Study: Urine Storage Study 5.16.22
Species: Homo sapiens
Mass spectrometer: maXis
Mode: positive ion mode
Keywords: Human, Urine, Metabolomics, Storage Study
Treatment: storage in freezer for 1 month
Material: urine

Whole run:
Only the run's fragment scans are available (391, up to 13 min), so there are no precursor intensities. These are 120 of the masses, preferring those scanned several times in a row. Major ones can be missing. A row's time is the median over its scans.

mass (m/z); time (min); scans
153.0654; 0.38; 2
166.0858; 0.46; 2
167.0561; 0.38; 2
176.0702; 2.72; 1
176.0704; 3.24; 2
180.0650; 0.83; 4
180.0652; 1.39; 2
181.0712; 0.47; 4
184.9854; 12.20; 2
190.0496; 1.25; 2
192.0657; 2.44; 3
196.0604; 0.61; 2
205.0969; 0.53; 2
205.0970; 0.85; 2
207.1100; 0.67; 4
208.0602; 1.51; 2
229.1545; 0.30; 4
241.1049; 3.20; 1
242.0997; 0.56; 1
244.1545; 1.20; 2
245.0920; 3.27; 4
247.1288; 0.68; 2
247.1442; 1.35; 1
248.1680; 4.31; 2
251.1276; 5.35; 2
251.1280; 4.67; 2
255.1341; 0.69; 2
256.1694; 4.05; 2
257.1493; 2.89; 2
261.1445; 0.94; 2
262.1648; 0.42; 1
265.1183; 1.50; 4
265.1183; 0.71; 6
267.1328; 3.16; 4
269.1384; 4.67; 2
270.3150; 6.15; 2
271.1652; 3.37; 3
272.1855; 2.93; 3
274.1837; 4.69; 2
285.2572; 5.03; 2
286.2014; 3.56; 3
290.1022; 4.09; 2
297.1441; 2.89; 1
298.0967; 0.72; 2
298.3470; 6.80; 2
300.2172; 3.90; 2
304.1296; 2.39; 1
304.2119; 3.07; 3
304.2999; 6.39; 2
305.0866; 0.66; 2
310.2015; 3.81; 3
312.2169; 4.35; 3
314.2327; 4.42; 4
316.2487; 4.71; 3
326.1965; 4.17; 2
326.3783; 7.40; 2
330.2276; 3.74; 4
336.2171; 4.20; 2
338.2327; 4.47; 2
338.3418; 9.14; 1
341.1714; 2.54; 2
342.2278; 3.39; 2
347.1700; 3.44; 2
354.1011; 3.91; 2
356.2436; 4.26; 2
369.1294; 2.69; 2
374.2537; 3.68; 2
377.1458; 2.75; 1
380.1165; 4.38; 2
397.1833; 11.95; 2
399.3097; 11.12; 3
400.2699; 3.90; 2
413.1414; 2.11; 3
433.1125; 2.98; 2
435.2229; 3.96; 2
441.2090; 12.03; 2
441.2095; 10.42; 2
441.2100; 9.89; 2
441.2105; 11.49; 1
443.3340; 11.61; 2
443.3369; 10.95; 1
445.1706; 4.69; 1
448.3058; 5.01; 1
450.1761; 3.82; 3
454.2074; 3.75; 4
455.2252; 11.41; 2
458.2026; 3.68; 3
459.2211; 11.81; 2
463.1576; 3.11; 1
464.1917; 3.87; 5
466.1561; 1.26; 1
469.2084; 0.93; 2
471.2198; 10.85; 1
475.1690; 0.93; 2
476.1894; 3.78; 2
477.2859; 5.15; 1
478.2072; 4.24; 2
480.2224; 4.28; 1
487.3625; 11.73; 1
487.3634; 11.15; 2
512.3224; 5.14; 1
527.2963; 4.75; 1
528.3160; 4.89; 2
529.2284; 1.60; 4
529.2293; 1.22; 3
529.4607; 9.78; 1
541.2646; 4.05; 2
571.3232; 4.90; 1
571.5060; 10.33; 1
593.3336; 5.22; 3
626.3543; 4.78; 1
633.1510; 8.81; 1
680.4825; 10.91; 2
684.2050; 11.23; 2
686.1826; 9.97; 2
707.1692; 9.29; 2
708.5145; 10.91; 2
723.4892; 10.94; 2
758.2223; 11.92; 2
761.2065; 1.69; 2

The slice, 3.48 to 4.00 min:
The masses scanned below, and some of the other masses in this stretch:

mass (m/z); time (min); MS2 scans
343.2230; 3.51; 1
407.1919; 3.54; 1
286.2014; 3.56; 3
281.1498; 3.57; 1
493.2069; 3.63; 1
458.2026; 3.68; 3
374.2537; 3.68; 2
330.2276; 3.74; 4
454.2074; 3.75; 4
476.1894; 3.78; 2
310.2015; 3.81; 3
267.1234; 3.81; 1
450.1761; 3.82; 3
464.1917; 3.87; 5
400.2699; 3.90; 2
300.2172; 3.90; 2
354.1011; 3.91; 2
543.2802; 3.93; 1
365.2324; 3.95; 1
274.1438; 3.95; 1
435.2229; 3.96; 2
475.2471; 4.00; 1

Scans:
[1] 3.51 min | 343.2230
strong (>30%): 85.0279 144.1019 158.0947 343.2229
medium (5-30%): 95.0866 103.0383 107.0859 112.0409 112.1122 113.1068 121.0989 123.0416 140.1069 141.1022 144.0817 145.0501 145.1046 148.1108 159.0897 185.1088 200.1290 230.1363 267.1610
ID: Likely formula C17H30N2O5 ([M+H]+, ion C17H31N2O5+). Confidence 0.79.
Peaks: 343.2229 C17H31N2O5+ (precursor); 148.1108 C10H14N+; 144.1019 C7H14NO2+; 141.1022 C7H13N2O+; 140.1069 C8H14NO+; 113.1068 C6H13N2+; 112.1122 C7H14N+; 107.0859 C8H11+; 103.0383 C4H7O3+; 85.0279 C4H5O2+

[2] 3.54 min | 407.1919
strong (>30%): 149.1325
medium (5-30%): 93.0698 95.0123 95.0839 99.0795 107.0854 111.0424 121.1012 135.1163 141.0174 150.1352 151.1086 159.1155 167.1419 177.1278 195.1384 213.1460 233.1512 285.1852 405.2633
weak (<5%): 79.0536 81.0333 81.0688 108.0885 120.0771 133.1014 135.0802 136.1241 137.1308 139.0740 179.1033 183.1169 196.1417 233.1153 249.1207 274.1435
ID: Likely formula C18H30O10 ([M+H]+, ion C18H31O10+). Confidence 0.93.
Peaks: 195.1384 C12H19O2+; 177.1278 C12H17O+; 167.1419 C11H19O+; 159.1155 C12H15+; 149.1325 C11H17+; 141.0174 C6H5O4+; 135.1163 C10H15+; 135.0802 C9H11O+; 133.1014 C10H13+; 121.1012 C9H13+; 107.0854 C8H11+; 99.0795 C6H11O+; 95.0123 C5H3O2+; 93.0698 C7H9+

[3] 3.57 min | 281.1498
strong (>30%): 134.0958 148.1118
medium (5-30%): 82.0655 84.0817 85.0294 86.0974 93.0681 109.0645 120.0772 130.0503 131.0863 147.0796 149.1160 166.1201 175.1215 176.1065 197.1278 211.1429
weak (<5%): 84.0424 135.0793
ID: Likely formula C14H20N2O4 ([M+H]+, ion C14H21N2O4+). Confidence 0.80.
Chance of each structure for C14H20N2O4 [M+H]+: CC(=O)NC(CCCCn1c(C)ccc1C=O)C(=O)O (in silico) (0.17); something else (0.83)
Peaks: 211.1429 C11H19N2O2+; 197.1278 C10H17N2O2+; 176.1065 C11H14NO+; 175.1215 C11H15N2+; 148.1118 C10H14N+; 147.0796 C10H11O+; 135.0793 C9H11O+; 134.0958 C9H12N+; 130.0503 C5H8NO3+; 109.0645 C7H9O+; 82.0655 C5H8N+

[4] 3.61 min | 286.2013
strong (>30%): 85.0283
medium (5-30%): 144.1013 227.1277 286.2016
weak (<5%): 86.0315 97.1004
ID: CAR 8:1, C15H27NO4, [M+H]+; acylcarnitine by its class-specific fragments.
Peaks: 286.2016 C15H28NO4+ (precursor); 227.1277 C12H19O4+; 144.1013 C7H14NO2+; 85.0283 C4H5O2+

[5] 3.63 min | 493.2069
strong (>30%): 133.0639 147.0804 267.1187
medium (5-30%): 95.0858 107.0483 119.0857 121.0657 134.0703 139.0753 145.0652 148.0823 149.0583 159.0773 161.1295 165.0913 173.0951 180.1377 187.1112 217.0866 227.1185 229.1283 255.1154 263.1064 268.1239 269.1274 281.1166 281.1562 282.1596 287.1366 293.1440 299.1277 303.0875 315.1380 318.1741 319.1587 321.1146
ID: By mass alone: 165.0913 C10H13O2+, 134.0703 C7H8N3+, 119.0857 C9H11+, 95.0858 C7H11+. No confident formula. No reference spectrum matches.

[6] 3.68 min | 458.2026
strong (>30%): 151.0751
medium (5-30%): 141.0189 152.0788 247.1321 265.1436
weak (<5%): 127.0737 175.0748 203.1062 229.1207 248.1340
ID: Likely formula C21H28O10 ([M+NH4]+, ion C21H32NO10+). Confidence 1.00. Class: Organooxygen compounds.
Chance of each structure for C21H28O10 [M+NH4]+: gamma-CEHC glucuronide, Cc1c(OC2OC(C(=O)O)C(O)C(O)C2O)cc2c(c1C)OC(C)(CCC(=O)O)CC2 (0.45); something else (0.55)
Peaks: 265.1436 C15H21O4+; 247.1321 C15H19O3+; 151.0751 C9H11O2+

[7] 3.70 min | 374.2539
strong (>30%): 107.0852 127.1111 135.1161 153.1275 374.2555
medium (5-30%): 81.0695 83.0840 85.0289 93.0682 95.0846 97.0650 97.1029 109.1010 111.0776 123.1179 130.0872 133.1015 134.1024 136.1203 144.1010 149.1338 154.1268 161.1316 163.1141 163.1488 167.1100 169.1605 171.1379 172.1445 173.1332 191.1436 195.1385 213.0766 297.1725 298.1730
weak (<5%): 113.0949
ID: Ranked ion formulas (unconfirmed): C19H36NO6+ 0.66. Under C19H36NO6+: fragments: 191.1436 C13H19O+, 171.1379 C10H19O2+, 161.1316 C12H17+, 153.1275 C10H17O+, 144.1010 C7H14NO2+, 135.1161 C10H15+, 133.1015 C10H13+, 127.1111 C8H15O+, 113.0949 C7H13O+, 109.1010 C8H13+, 107.0852 C8H11+, 97.0650 C6H9O+, 95.0846 C7H11+, 85.0289 C4H5O2+, 81.0695 C6H9+. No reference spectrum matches.

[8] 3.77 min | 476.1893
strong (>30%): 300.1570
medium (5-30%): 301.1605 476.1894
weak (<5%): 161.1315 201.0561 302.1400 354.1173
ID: Ion formula probably C22H31NNaO9+. Confidence 0.59. Class: Organooxygen compounds.
Peaks: 476.1894 C22H31NNaO9+ (precursor); 354.1173 C16H20NO8+; 300.1570 C16H23NNaO3+

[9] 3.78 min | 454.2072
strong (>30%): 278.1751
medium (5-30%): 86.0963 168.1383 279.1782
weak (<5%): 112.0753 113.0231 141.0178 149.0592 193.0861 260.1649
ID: Likely formula C22H31NO9 ([M+H]+, ion C22H32NO9+). Confidence 0.99. Class: Organooxygen compounds.
Chance of each structure for C22H31NO9 [M+H]+: O=C(O)C1OC(Oc2cc(CCCCC(=O)N3CCCCC3)ccc2O)C(O)C(O)C1O (in silico) (0.12); O=C(O)C1OC(Oc2ccc(CCCCC(=O)N3CCCCC3)cc2O)C(O)C(O)C1O (in silico) (0.10); something else (0.78)
Peaks: 278.1751 C16H24NO3+; 193.0861 C11H13O3+; 168.1383 C10H18NO+; 149.0592 C9H9O2+; 141.0178 C6H5O4+; 86.0963 C5H12N+

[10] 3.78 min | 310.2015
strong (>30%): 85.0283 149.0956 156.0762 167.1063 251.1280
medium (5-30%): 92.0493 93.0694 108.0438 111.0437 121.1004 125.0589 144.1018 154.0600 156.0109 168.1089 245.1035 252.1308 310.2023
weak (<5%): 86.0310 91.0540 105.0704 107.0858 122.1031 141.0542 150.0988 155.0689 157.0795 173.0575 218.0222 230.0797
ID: acylcarnitine; CAR 10:3; C17H27NO4; [M+H]+.
Peaks: 310.2023 C17H28NO4+ (precursor); 251.1280 C14H19O4+; 167.1063 C10H15O2+; 149.0956 C10H13O+; 144.1018 C7H14NO2+; 125.0589 C7H9O2+; 121.1004 C9H13+; 111.0437 C6H7O2+; 108.0438 C6H6NO+; 93.0694 C7H9+; 92.0493 C6H6N+; 85.0283 C4H5O2+

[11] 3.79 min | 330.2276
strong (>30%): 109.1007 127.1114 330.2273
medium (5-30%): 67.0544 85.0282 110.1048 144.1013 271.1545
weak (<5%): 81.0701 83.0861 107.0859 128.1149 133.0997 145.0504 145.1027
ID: Likely formula C17H31NO5 ([M+H]+, ion C17H32NO5+). Confidence 0.88.
Peaks: 330.2273 C17H32NO5+ (precursor); 271.1545 C14H23O5+; 144.1013 C7H14NO2+; 127.1114 C8H15O+; 109.1007 C8H13+; 85.0282 C4H5O2+; 67.0544 C5H7+

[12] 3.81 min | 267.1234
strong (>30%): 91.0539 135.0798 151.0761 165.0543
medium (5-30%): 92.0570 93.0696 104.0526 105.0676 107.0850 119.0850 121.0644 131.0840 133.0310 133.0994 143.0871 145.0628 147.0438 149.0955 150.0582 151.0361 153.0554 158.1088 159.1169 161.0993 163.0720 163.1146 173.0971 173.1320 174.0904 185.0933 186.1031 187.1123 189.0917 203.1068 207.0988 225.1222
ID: Ion formula probably C14H19O5+. Confidence 0.59.
Peaks: 203.1068 C13H15O2+; 186.1031 C13H14O+•; 165.0543 C9H9O3+; 159.1169 C12H15+; 149.0955 C10H13O+; 147.0438 C9H7O2+; 135.0798 C9H11O+; 121.0644 C8H9O+; 119.0850 C9H11+; 107.0850 C8H11+; 93.0696 C7H9+; 91.0539 C7H7+

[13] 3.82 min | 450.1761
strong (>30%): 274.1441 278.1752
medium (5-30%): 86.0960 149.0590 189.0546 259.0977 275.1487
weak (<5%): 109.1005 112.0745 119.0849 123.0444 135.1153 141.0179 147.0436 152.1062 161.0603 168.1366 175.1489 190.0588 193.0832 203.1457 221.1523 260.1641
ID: Likely formula C22H27NO9 ([M+H]+, ion C22H28NO9+). This scan alone may not settle the call. Confidence 0.87.
Chance of each structure for C22H27NO9 [M+H]+: O=C(O)C1OC(Oc2cc(C=CC=CC(=O)N3CCCCC3)ccc2O)C(O)C(O)C1O (0.16); O=C(O)C1OC(Oc2ccc(C=CC=CC(=O)N3CCCCC3)cc2O)C(O)C(O)C1O (in silico) (0.06); something else (0.78)
Peaks: 278.1752 C16H24NO3+; 274.1441 C16H20NO3+; 189.0546 C11H9O3+; 149.0590 C9H9O2+; 86.0960 C5H12N+

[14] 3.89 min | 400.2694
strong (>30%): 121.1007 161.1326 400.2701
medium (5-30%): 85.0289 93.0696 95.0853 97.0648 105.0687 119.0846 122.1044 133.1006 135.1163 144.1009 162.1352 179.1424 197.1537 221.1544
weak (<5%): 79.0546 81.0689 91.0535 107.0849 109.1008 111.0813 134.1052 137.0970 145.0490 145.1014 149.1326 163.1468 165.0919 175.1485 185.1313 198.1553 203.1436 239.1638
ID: Tentatively the lipid CAR 14:2;O2 (C21H37NO6, [M+H]+). Confidence 0.58.
Peaks: 400.2701 C21H38NO6+ (precursor); 197.1537 C12H21O2+; 179.1424 C12H19O+; 163.1468 C12H19+; 161.1326 C12H17+; 145.0490 C6H9O4+; 144.1009 C7H14NO2+; 135.1163 C10H15+; 133.1006 C10H13+; 121.1007 C9H13+; 119.0846 C9H11+; 105.0687 C8H9+; 97.0648 C6H9O+; 95.0853 C7H11+; 93.0696 C7H9+; 85.0289 C4H5O2+; 81.0689 C6H9+; 79.0546 C6H7+

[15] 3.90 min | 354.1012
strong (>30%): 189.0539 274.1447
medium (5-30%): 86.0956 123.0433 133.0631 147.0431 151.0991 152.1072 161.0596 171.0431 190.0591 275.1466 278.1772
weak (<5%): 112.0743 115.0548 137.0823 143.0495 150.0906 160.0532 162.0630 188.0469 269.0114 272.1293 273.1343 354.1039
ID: Ion formula C16H20NO6S+; adduct and structure open. Confidence 1.00.
Peaks: 189.0539 C11H9O3+; 171.0431 C11H7O2+; 161.0596 C10H9O2+; 152.1072 C9H14NO+; 147.0431 C9H7O2+; 143.0495 C10H7O+; 123.0433 C7H7O2+; 115.0548 C9H7+; 86.0956 C5H12N+

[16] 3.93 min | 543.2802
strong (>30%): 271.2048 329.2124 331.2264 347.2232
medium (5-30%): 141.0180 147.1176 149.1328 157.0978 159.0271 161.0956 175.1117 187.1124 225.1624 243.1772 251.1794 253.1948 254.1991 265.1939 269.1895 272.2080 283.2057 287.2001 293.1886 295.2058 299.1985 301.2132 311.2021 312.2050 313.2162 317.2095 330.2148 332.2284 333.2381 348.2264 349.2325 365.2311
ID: Likely formula C27H42O11 ([M+H]+, ion C27H43O11+).

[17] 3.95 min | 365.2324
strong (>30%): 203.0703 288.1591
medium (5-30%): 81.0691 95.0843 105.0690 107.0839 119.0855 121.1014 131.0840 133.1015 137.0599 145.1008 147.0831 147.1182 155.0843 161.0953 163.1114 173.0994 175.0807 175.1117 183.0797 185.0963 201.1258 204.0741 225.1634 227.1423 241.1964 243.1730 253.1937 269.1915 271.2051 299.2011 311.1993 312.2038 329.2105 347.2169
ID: Ion formula probably C21H33O5+.

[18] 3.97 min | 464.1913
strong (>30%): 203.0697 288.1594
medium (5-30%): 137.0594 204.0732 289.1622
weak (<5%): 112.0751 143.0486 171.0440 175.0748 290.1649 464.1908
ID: Likely formula C23H29NO9 ([M+H]+, ion C23H30NO9+). Confidence 0.97. Class: Organooxygen compounds.
Chance of each structure for C23H29NO9 [M+H]+: COc1cc(C=CC=CC(=O)N2CCCCC2)ccc1OC1OC(C(=O)O)C(O)C(O)C1O (in silico) (0.21); COc1ccc(C=CC=CC(=O)N2CCCCC2)cc1OC1OC(C(=O)O)C(O)C(O)C1O (in silico) (0.03); something else (0.76)
Peaks: 464.1908 C23H30NO9+ (precursor); 288.1594 C17H22NO3+; 203.0697 C12H11O3+; 137.0594 C8H9O2+

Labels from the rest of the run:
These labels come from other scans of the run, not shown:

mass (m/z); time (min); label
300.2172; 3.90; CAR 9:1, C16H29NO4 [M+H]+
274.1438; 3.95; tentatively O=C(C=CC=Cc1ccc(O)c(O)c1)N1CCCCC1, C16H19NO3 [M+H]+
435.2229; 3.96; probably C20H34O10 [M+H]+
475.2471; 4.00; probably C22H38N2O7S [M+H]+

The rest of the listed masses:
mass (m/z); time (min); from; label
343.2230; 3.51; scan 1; probably C17H30N2O5 [M+H]+
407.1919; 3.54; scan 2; probably C18H30O10 [M+H]+
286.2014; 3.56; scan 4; CAR 8:1, C15H27NO4 [M+H]+
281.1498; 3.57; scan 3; probably C14H20N2O4 [M+H]+
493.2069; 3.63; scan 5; not assigned
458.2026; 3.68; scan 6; probably C21H28O10 [M+NH4]+
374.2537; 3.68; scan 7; not assigned
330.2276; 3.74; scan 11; probably C17H31NO5 [M+H]+
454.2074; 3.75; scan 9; probably C22H31NO9 [M+H]+
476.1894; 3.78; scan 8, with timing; probably [M+Na]+ of the molecule that gives 454.2074 (C22H31NO9)
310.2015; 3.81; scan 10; CAR 10:3, C17H27NO4 [M+H]+
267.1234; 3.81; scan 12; tentatively C14H19O5+
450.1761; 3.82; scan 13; probably C22H27NO9 [M+H]+
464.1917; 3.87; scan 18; probably C23H29NO9 [M+H]+
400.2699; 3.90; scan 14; tentatively CAR 14:2;O2, C21H37NO6 [M+H]+
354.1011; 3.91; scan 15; C16H20NO6S+
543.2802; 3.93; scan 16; probably C27H42O11 [M+H]+
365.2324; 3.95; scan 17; tentatively C21H33O5+

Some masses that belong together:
- At 3.75 min, 2 masses probably come from one molecule, C22H31NO9: 454.2074 [M+H]+ and 476.1894 [M+Na]+.